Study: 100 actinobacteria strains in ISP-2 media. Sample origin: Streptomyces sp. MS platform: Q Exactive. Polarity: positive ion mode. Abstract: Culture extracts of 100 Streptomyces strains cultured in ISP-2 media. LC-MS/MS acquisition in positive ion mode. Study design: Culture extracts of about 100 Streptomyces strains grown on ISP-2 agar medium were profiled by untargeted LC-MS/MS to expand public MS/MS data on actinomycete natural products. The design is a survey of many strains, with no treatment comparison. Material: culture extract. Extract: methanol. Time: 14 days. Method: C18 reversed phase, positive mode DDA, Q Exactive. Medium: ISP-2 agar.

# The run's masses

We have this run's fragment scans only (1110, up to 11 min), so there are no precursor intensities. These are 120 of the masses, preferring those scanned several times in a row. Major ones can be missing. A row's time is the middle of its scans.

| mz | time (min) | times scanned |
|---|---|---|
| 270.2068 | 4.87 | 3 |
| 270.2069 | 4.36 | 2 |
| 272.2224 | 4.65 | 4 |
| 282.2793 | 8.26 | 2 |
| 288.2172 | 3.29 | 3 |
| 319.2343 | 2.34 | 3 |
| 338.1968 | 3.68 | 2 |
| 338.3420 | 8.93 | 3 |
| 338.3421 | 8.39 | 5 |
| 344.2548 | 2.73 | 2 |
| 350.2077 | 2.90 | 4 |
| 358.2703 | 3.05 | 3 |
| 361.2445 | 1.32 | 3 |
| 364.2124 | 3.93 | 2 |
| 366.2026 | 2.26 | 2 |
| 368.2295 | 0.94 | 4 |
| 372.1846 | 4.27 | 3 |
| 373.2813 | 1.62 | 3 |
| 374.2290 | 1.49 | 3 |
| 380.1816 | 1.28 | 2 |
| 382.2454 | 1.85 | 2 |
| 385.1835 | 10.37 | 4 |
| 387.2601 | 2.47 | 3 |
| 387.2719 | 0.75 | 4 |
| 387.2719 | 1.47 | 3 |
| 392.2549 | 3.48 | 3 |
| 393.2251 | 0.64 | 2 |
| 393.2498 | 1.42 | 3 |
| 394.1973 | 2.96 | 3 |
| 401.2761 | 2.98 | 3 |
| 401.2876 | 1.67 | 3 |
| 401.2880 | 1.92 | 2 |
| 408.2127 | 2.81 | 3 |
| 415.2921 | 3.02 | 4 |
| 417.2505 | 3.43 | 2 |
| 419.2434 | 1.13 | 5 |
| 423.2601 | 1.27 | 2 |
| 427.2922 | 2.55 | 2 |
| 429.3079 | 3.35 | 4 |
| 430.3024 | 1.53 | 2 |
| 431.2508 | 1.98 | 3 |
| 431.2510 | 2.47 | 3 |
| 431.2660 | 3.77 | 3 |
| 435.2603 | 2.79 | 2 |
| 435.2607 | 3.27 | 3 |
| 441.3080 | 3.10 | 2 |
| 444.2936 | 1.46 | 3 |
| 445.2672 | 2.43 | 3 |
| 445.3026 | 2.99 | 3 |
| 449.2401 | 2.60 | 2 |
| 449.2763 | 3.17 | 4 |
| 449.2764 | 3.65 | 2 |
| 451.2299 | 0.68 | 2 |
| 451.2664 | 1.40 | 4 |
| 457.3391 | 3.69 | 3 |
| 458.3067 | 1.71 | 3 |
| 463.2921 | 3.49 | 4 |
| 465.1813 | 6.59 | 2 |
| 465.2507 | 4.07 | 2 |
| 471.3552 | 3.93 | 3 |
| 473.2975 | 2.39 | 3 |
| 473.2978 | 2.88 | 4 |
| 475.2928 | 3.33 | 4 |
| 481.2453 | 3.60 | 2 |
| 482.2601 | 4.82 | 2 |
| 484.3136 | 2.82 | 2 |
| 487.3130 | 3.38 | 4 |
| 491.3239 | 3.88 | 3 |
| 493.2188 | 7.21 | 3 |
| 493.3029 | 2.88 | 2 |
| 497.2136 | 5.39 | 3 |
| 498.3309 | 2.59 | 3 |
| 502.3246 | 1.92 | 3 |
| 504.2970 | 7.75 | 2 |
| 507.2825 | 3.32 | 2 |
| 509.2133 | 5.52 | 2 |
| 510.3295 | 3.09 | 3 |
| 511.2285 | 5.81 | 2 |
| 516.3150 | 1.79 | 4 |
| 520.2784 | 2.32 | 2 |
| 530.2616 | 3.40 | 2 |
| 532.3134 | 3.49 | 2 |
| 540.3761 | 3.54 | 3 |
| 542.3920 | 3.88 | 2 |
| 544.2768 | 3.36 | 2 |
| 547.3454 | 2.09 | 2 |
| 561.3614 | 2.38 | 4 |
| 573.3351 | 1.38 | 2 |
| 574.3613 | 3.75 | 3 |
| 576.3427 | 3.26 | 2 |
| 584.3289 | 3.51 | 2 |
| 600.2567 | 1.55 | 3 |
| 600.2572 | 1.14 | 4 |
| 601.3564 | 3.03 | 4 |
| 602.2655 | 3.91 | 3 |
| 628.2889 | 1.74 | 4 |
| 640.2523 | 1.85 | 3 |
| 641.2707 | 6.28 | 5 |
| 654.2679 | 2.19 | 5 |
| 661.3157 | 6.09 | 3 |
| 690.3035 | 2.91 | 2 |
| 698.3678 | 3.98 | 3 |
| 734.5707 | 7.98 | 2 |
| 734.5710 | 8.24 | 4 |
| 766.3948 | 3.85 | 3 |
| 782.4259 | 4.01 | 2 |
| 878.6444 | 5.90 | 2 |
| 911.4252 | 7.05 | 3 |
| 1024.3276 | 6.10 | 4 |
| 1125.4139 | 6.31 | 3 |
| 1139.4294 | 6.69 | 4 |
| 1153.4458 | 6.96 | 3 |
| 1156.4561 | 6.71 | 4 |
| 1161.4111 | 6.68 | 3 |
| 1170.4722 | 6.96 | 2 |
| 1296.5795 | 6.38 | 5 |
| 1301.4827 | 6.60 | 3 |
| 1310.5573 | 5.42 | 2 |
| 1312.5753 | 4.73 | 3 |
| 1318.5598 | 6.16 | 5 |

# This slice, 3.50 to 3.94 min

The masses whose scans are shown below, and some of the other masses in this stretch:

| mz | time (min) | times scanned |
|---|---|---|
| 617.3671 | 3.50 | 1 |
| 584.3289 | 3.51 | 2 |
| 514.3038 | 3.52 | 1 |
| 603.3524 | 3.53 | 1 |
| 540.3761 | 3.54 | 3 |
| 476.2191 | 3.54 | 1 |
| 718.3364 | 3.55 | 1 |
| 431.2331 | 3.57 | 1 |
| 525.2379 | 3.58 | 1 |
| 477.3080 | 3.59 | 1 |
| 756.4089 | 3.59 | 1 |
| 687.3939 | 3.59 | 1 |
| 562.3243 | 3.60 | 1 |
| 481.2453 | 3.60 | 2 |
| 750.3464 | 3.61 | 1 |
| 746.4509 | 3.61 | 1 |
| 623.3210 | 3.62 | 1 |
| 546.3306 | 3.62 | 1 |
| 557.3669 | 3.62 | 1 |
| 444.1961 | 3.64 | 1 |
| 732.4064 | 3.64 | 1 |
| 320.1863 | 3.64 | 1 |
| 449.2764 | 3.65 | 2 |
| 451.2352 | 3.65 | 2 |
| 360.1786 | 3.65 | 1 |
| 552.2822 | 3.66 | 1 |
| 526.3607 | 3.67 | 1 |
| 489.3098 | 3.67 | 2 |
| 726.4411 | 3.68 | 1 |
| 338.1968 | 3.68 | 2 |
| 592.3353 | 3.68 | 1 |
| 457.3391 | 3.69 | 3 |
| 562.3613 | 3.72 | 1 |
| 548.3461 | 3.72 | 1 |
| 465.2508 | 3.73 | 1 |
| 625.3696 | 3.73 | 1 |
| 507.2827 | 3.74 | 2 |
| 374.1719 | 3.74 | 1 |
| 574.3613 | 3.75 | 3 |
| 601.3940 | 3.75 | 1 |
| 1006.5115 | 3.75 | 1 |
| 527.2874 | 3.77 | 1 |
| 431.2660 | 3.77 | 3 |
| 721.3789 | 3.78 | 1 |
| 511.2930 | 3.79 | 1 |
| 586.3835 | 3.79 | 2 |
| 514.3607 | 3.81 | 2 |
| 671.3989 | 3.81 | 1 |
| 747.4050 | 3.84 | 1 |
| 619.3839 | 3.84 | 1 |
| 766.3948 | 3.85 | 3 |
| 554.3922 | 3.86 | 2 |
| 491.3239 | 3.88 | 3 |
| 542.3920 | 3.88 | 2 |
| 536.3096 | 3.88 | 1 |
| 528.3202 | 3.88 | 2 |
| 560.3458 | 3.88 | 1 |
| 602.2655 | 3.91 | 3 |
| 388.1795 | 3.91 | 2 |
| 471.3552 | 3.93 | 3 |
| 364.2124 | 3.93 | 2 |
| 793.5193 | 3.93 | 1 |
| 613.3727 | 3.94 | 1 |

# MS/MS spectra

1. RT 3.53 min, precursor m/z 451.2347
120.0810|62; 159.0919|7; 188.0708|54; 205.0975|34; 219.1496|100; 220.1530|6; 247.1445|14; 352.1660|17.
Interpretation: Tentatively CC(C)C(N)C(=O)NC(Cc1ccccc1)C(=O)NC(Cc1c[nH]c2ccccc12)C(=O)O or a related isomer (C25H30N4O4, [M+H]+).
Peaks: 120.0810 C8H10N+ | 159.0919 C10H11N2+ | 188.0708 C11H10NO2+ | 205.0975 C11H13N2O2+ | 219.1496 C13H19N2O+ | 247.1445 C14H19N2O2+ | 352.1660 C20H22N3O3+

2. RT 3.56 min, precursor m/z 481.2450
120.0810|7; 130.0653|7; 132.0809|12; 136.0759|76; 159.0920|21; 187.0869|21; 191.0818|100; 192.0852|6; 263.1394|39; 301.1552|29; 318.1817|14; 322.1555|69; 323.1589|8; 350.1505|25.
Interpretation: Tentatively CC(C)CC(NC(=O)C(Cc1c[nH]c2ccccc12)NC(=O)C(N)Cc1ccc(O)cc1)C(=O)O or a related isomer (C26H32N4O5, [M+H]+). Likely class: Polypeptides.
Structure candidates for C26H32N4O5 [M+H]+, most likely first: 10% CC(C)CC(NC(=O)C(Cc1c[nH]c2ccccc12)NC(=O)C(N)Cc1ccc(O)cc1)C(=O)O | 90% none of these
Peaks: 120.0810 C8H10N+ | 130.0653 C9H8N+ | 132.0809 C9H10N+ | 136.0759 C8H10NO+ | 159.0920 C10H11N2+ | 187.0869 C11H11N2O+ | 191.0818 C10H11N2O2+ | 263.1394 C14H19N2O3+ | 301.1552 C17H21N2O3+ | 318.1817 C17H24N3O3+ | 322.1555 C19H20N3O2+ | 350.1505 C20H20N3O3+

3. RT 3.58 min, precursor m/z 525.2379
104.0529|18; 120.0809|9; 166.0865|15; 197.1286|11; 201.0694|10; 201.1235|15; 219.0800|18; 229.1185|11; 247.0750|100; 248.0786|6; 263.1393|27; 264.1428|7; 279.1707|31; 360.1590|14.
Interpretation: C24H37N4O7S+; most likely C24H36N4O7S as [M+H]+. No structure assigned. Likely class: Polypeptides.
Structure candidates for C24H36N4O7S [M+H]+, most likely first: 8% CSCCC(N)C(=O)NC(CC(=O)O)C(=O)NC(CC(C)C)C(=O)NC(Cc1ccccc1)C(=O)O (in silico) | 6% CCC(C)C(NC(=O)C(CC(=O)O)NC(=O)C(N)CCSC)C(=O)NC(Cc1ccccc1)C(=O)O (in silico) | 86% none of these
Peaks: 104.0529 C4H10NS+ | 120.0809 C8H10N+ | 166.0865 C9H12NO2+ | 197.1286 C10H17N2O2+ | 201.1235 C9H17N2O3+ | 229.1185 C10H17N2O4+ | 263.1393 C14H19N2O3+ | 279.1707 C15H23N2O3+

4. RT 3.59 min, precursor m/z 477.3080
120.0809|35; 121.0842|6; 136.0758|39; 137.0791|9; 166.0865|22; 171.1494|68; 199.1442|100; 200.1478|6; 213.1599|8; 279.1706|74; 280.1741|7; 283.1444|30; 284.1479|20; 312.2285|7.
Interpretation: C25H41N4O5+; most likely C25H40N4O5 as [M+H]+. No structure assigned. Likely class: Polypeptides.
Peaks: 120.0809 C8H10N+ | 136.0758 C8H10NO+ | 166.0865 C9H12NO2+ | 171.1494 C9H19N2O+ | 199.1442 C10H19N2O2+ | 213.1599 C11H21N2O2+ | 279.1706 C15H23N2O3+ | 284.1479 C12H20N4O4+• | 312.2285 C16H30N3O3+

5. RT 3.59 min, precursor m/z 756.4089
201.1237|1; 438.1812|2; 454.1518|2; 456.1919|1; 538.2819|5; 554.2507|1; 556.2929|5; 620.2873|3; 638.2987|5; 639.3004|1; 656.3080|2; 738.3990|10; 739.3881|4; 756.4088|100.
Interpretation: Formula only (level 4): C44H52F3N5O3, [M+H]+.
Peaks: 201.1237 C9H17N2O3+ | 438.1812 C27H24N3O3+ | 454.1518 C28H19F3N3+ | 538.2819 C32H36N5O3+ | 554.2507 C35H34F2NO3+ | 556.2929 C35H37F3N3+ | 620.2873 C39H38F2N2O3+• | 638.2987 C39H39F3N3O2+ | 656.3080 C39H41F3N3O3+ | 738.3990 C44H51F3N5O2+ | 756.4088 C44H53F3N5O3+ precursor

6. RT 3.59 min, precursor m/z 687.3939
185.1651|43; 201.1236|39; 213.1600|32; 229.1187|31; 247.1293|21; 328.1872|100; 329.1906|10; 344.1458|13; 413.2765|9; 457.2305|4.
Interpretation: Tentative composition C31H55N6O11+.
Peaks: 185.1651 C10H21N2O+ | 201.1236 C9H17N2O3+ | 213.1600 C11H21N2O2+ | 229.1187 C10H17N2O4+ | 247.1293 C10H19N2O5+ | 328.1872 C15H26N3O5+ | 344.1458 C14H22N3O7+ | 413.2765 C20H37N4O5+ | 457.2305 C20H33N4O8+

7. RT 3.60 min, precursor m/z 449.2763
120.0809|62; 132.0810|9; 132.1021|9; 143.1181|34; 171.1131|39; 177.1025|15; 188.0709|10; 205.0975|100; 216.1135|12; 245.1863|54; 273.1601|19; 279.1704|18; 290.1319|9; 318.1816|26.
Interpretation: C23H37N4O5+; most likely C23H36N4O5 as [M+H]+. No structure assigned. Likely class: Polypeptides.
Peaks: 120.0809 C8H10N+ | 132.0810 C9H10N+ | 132.1021 C6H14NO2+ | 143.1181 C7H15N2O+ | 171.1131 C8H15N2O2+ | 177.1025 C10H13N2O+ | 188.0709 C11H10NO2+ | 205.0975 C11H13N2O2+ | 216.1135 C12H14N3O+ | 245.1863 C12H25N2O3+ | 273.1601 C16H21N2O2+ | 279.1704 C15H23N2O3+ | 318.1816 C17H24N3O3+

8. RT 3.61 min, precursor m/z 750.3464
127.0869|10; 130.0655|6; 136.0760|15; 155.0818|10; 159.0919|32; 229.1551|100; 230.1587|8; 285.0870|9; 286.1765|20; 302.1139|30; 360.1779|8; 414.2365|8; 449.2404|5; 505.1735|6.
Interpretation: Tentative composition C37H48N7O10+.
Peaks: 127.0869 C6H11N2O+ | 130.0655 C9H8N+ | 136.0760 C8H10NO+ | 155.0818 C7H11N2O2+ | 159.0919 C10H11N2+ | 229.1551 C11H21N2O3+ | 285.0870 C15H13N2O4+ | 286.1765 C13H24N3O4+ | 302.1139 C15H16N3O4+ | 449.2404 C22H33N4O6+ | 505.1735 C26H25N4O7+

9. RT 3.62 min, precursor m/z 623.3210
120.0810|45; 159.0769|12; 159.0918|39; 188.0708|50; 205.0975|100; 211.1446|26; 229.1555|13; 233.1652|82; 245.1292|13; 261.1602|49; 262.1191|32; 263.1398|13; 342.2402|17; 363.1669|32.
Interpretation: Small ions: 159.0918 C10H11N2+, 159.0769 C6H11N2O3+, 120.0810 C8H10N+. Formula: undetermined. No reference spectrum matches.

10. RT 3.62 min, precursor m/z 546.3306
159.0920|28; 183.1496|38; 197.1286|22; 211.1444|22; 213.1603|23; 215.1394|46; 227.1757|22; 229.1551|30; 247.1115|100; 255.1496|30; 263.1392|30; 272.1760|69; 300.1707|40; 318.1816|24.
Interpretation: Small ions: 159.0920 C10H11N2+. Formula: undetermined. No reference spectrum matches.

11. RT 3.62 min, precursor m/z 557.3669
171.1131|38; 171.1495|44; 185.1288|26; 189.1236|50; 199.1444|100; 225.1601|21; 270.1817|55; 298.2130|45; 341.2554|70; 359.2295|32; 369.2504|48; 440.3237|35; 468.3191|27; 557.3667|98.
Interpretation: C26H49N6O7+; most likely C26H48N6O7 as [M+H]+. No structure assigned.
Peaks: 171.1131 C8H15N2O2+ | 171.1495 C9H19N2O+ | 185.1288 C9H17N2O2+ | 189.1236 C8H17N2O3+ | 199.1444 C10H19N2O2+ | 225.1601 C12H21N2O2+ | 270.1817 C13H24N3O3+ | 298.2130 C15H28N3O3+ | 341.2554 C17H33N4O3+ | 359.2295 C16H31N4O5+ | 369.2504 C18H33N4O4+ | 440.3237 C22H42N5O4+ | 468.3191 C23H42N5O5+ | 557.3667 C26H49N6O7+ precursor

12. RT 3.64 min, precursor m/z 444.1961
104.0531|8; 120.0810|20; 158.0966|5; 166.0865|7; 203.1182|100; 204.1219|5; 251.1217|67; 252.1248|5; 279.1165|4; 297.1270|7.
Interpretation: [M+H]+ of C23H29N3O4S; probably Phe-Met-Phe, CSCCC(NC(=O)C(N)Cc1ccccc1)C(=O)NC(Cc1ccccc1)C(=O)O or a near isomer. Likely class: Polypeptides.
Peaks: 104.0531 C4H10NS+ | 120.0810 C8H10N+ | 158.0966 C11H12N+ | 166.0865 C9H12NO2+ | 203.1182 C12H15N2O+ | 251.1217 C13H19N2OS+

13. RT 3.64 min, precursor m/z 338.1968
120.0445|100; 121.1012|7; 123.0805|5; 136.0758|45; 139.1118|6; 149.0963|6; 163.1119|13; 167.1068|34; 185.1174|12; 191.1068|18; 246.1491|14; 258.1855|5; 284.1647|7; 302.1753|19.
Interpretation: [M+H]+ of 9-(4-Aminophenyl)-3,7-dihydroxy-2,4,6-trimethyl-9-oxo-nonanoic acid (C18H27NO5); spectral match. CC(CC(C)C(O)C(C)C(=O)O)C(O)CC(=O)c1ccc(N)cc1 Regioisomers cannot be ruled out by MS2. (Organooxygen compounds).
Peaks: 120.0445 C7H6NO+ (piece *C(=O)c1ccc(N)cc1) | 121.1012 C9H13+ | 123.0805 C8H11O+ | 136.0758 C8H10NO+ (piece *CC(=O)c1ccc(N)cc1) | 139.1118 C9H15O+ | 149.0963 C10H13O+ | 163.1119 C11H15O+ | 167.1068 C10H15O2+ | 185.1174 C10H17O3+ | 191.1068 C12H15O2+ | 246.1491 C15H20NO2+ | 258.1855 C17H24NO+ | 284.1647 C18H22NO2+ | 302.1753 C18H24NO3+

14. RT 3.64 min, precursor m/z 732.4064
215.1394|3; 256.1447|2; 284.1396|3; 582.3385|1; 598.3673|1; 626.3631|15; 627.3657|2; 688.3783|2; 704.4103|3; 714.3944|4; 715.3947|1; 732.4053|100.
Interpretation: Ion C37H53F3N7O5+; neutral C37H52F3N7O5, RDBE 14; structure open.
Peaks: 215.1394 C10H19N2O3+ | 256.1447 C15H18N3O+ | 284.1396 C16H18N3O2+ | 688.3783 C35H49F3N7O4+ | 704.4103 C36H53F3N7O4+ | 714.3944 C37H51F3N7O4+ | 732.4053 C37H53F3N7O5+ precursor

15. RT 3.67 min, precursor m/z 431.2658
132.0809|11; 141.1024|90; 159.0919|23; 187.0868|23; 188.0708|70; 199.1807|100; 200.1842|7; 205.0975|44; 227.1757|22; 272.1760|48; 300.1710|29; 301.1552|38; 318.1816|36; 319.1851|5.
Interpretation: Tentatively CC(C)CC(N)C(=O)NC(CC(C)C)C(=O)NC(Cc1c[nH]c2ccccc12)C(=O)O or a related isomer (C23H34N4O4, [M+H]+).
Peaks: 132.0809 C9H10N+ | 141.1024 C7H13N2O+ | 159.0919 C10H11N2+ | 187.0868 C11H11N2O+ | 188.0708 C11H10NO2+ | 199.1807 C11H23N2O+ | 205.0975 C11H13N2O2+ | 227.1757 C12H23N2O2+ | 272.1760 C16H22N3O+ | 300.1710 C17H22N3O2+ | 301.1552 C17H21N2O3+ | 318.1816 C17H24N3O3+

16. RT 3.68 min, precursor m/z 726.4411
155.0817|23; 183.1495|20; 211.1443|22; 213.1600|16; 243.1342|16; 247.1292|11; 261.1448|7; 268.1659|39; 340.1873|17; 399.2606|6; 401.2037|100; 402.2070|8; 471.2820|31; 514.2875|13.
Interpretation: Small ions: 155.0817 C7H11N2O2+. Formula: undetermined. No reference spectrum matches.

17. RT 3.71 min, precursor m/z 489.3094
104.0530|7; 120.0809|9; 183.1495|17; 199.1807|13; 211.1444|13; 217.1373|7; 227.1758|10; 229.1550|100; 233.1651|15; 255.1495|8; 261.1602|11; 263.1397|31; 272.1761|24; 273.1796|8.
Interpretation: Small ions: 120.0809 C8H10N+. Formula: undetermined. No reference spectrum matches. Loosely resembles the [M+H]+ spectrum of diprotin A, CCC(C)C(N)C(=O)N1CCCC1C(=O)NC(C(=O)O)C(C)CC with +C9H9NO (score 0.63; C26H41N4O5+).

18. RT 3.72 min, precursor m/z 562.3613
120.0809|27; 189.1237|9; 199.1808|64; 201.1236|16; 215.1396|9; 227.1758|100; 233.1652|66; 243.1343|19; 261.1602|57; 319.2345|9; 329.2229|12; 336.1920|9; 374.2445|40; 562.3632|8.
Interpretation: Tentative composition C29H48N5O6+.
Peaks: 120.0809 C8H10N+ | 189.1237 C8H17N2O3+ | 199.1808 C11H23N2O+ | 201.1236 C9H17N2O3+ | 215.1396 C10H19N2O3+ | 227.1758 C12H23N2O2+ | 233.1652 C14H21N2O+ | 243.1343 C11H19N2O4+ | 261.1602 C15H21N2O2+ | 319.2345 C14H31N4O4+ | 329.2229 C20H29N2O2+ | 336.1920 C17H26N3O4+ | 374.2445 C21H32N3O3+ | 562.3632 C29H48N5O6+ precursor

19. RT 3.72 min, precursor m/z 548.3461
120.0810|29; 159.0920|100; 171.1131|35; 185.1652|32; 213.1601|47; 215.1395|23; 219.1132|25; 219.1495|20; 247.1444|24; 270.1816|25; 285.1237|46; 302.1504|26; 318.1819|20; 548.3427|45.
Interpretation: Small ions: 171.1131 C8H15N2O2+, 159.0920 C10H11N2+, 120.0810 C8H10N+. Formula: undetermined. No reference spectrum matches.

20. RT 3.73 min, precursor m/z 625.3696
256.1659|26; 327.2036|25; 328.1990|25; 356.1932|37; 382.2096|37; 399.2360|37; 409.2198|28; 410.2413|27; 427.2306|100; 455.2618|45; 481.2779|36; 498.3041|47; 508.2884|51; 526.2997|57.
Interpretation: Formula: undetermined. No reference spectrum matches.

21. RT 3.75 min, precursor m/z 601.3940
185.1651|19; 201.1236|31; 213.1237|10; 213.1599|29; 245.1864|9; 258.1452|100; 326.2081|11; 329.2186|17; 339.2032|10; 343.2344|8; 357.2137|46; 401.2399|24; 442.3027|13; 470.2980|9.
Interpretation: Formula: undetermined. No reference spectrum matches.

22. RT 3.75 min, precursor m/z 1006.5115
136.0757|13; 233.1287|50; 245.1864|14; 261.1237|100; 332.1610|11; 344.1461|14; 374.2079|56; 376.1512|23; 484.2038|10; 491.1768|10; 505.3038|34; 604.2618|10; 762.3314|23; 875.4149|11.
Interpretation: Small ions: 136.0757 C8H10NO+. Formula: undetermined. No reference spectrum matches.

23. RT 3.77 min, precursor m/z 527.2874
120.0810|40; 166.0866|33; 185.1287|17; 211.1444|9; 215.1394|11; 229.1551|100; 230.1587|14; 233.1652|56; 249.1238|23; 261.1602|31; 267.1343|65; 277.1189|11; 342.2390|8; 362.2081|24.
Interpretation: C28H39N4O6+; most likely C28H38N4O6 as [M+H]+. No structure assigned.
Peaks: 120.0810 C8H10N+ | 166.0866 C9H12NO2+ | 185.1287 C9H17N2O2+ | 211.1444 C11H19N2O2+ | 215.1394 C10H19N2O3+ | 229.1551 C11H21N2O3+ | 233.1652 C14H21N2O+ | 249.1238 C13H17N2O3+ | 261.1602 C15H21N2O2+ | 267.1343 C13H19N2O4+ | 277.1189 C14H17N2O4+ | 342.2390 C17H32N3O4+ | 362.2081 C19H28N3O4+

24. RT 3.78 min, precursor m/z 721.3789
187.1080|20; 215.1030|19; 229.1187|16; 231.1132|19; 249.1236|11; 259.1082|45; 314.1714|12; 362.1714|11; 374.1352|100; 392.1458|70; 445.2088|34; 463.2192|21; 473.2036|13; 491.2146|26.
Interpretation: Formula: undetermined. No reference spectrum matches.

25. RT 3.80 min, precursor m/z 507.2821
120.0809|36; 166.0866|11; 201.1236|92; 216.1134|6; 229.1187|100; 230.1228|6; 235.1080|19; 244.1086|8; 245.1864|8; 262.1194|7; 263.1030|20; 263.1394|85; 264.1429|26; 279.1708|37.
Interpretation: C25H39N4O7+; most likely C25H38N4O7 as [M+H]+. No structure assigned. Likely class: Polypeptides.
Peaks: 120.0809 C8H10N+ | 166.0866 C9H12NO2+ | 201.1236 C9H17N2O3+ | 216.1134 C12H14N3O+ | 229.1187 C10H17N2O4+ | 235.1080 C12H15N2O3+ | 244.1086 C13H14N3O2+ | 245.1864 C12H25N2O3+ | 262.1194 C13H16N3O3+ | 263.1030 C13H15N2O4+ | 263.1394 C14H19N2O3+ | 279.1708 C15H23N2O3+

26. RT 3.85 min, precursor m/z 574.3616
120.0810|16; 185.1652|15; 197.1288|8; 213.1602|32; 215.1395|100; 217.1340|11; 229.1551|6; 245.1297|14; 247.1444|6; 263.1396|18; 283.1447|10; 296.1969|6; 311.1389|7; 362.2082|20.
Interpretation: C30H48N5O6+; most likely C30H47N5O6 as [M+H]+. No structure assigned. Likely class: Polypeptides.
Peaks: 120.0810 C8H10N+ | 185.1652 C10H21N2O+ | 197.1288 C10H17N2O2+ | 213.1602 C11H21N2O2+ | 215.1395 C10H19N2O3+ | 217.1340 C13H17N2O+ | 229.1551 C11H21N2O3+ | 245.1297 C14H17N2O2+ | 247.1444 C14H19N2O2+ | 263.1396 C14H19N2O3+ | 283.1447 C17H19N2O2+ | 296.1969 C15H26N3O3+ | 311.1389 C18H19N2O3+ | 362.2082 C19H28N3O4+

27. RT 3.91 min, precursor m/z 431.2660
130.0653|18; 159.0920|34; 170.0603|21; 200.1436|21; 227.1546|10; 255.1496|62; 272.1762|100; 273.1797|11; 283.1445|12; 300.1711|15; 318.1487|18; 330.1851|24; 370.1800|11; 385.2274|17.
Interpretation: Tentatively CCC(C)C(NC(=O)C(N)Cc1c[nH]c2ccccc12)C(=O)NC(CC(C)C)C(=O)O or a related isomer (C23H34N4O4, [M+H]+).
Structure candidates for C23H34N4O4 [M+H]+, most likely first: 12% CCC(C)C(NC(=O)C(N)Cc1c[nH]c2ccccc12)C(=O)NC(CC(C)C)C(=O)O | 11% CCC(C)C(NC(=O)C(CC(C)C)NC(=O)C(N)Cc1c[nH]c2ccccc12)C(=O)O | 9% CCC(C)C(NC(=O)C(NC(=O)C(N)Cc1c[nH]c2ccccc12)C(C)CC)C(=O)O | 9% CC(C)CC(NC(=O)C(CC(C)C)NC(=O)C(N)Cc1c[nH]c2ccccc12)C(=O)O | 59% none of these
Peaks: 130.0653 C9H8N+ | 159.0920 C10H11N2+ | 170.0603 C11H8NO+ | 200.1436 C14H18N+ | 227.1546 C15H19N2+ | 255.1496 C16H19N2O+ | 272.1762 C16H22N3O+ | 283.1445 C17H19N2O2+ | 300.1711 C17H22N3O2+ | 330.1851 C21H22N4+•

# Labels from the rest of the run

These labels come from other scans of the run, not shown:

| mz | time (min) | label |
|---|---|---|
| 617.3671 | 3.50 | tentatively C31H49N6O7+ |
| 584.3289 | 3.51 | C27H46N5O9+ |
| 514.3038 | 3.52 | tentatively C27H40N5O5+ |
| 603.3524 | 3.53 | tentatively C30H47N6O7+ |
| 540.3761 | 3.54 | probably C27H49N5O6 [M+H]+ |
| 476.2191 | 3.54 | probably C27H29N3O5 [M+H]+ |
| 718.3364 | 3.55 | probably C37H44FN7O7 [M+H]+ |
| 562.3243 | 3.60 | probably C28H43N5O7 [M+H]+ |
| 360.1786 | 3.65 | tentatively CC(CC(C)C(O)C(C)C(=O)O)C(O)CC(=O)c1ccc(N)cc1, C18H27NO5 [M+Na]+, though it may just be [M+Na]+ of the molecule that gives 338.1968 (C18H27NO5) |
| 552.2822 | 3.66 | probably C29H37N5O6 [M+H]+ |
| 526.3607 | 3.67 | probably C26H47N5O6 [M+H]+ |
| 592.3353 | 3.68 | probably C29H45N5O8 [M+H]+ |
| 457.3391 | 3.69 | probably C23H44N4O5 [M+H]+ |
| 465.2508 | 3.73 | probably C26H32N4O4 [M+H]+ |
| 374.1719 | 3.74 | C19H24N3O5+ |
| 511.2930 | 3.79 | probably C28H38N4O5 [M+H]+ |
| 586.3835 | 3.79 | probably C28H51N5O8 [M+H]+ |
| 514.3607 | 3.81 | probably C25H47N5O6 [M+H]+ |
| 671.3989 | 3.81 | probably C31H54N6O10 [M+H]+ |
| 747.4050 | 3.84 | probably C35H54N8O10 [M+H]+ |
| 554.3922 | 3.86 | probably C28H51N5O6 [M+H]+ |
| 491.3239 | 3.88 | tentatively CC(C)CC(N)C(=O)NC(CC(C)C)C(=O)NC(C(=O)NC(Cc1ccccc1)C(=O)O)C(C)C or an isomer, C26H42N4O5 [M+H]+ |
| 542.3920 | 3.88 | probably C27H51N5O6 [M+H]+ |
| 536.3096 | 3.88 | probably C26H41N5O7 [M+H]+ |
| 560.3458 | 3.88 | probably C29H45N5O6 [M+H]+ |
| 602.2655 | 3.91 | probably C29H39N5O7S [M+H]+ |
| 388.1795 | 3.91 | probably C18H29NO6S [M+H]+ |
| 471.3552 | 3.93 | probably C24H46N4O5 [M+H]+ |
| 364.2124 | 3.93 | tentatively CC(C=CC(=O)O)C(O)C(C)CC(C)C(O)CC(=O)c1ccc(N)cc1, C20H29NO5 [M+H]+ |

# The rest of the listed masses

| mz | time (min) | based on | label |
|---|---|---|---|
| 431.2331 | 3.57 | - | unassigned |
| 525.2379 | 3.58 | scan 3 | probably C24H36N4O7S [M+H]+ |
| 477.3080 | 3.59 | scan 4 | probably C25H40N4O5 [M+H]+ |
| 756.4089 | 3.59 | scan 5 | probably C44H52F3N5O3 [M+H]+ |
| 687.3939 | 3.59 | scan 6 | tentatively C31H55N6O11+ |
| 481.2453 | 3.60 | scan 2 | tentatively CC(C)CC(NC(=O)C(Cc1c[nH]c2ccccc12)NC(=O)C(N)Cc1ccc(O)cc1)C(=O)O or an isomer, C26H32N4O5 [M+H]+ |
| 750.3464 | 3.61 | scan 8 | tentatively C37H48N7O10+ |
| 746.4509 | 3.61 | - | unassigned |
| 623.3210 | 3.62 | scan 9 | unassigned |
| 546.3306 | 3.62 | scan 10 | unassigned |
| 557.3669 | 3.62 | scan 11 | probably C26H48N6O7 [M+H]+ |
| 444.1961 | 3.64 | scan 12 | likely Phe-Met-Phe or an isomer, C23H29N3O4S [M+H]+ |
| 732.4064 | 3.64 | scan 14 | C37H53F3N7O5+ |
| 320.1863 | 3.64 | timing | probably [M+H-H2O]+ of the molecule that gives 338.1968 (C18H27NO5) |
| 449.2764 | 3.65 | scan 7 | probably C23H36N4O5 [M+H]+ |
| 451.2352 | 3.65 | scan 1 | tentatively CC(C)C(N)C(=O)NC(Cc1ccccc1)C(=O)NC(Cc1c[nH]c2ccccc12)C(=O)O or an isomer, C25H30N4O4 [M+H]+ |
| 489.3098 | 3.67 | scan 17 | unassigned |
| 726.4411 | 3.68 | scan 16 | unassigned |
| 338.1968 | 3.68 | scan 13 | putatively 9-(4-Aminophenyl)-3,7-dihydroxy-2,4,6-trimethyl-9-oxo-nonanoic acid, C18H27NO5 [M+H]+ |
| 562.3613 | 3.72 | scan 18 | tentatively C29H48N5O6+ |
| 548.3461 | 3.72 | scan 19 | unassigned |
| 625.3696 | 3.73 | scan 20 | unassigned |
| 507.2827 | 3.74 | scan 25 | probably C25H38N4O7 [M+H]+ |
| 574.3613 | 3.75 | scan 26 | probably C30H47N5O6 [M+H]+ |
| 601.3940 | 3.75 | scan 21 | unassigned |
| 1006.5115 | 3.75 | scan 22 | unassigned |
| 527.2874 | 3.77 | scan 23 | probably C28H38N4O6 [M+H]+ |
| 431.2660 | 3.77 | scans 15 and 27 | tentatively CC(C)CC(N)C(=O)NC(CC(C)C)C(=O)NC(Cc1c[nH]c2ccccc12)C(=O)O or an isomer, C23H34N4O4 [M+H]+ |
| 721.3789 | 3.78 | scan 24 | unassigned |
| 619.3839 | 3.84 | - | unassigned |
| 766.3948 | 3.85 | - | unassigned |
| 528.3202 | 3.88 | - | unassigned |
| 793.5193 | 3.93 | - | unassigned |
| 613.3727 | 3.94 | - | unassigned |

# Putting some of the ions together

- At 3.68 min, 2 masses probably come from one molecule, putatively 9-(4-Aminophenyl)-3,7-dihydroxy-2,4,6-trimethyl-9-oxo-nonanoic acid (C18H27NO5): 338.1968 [M+H]+ and 320.1863 [M+H-H2O]+.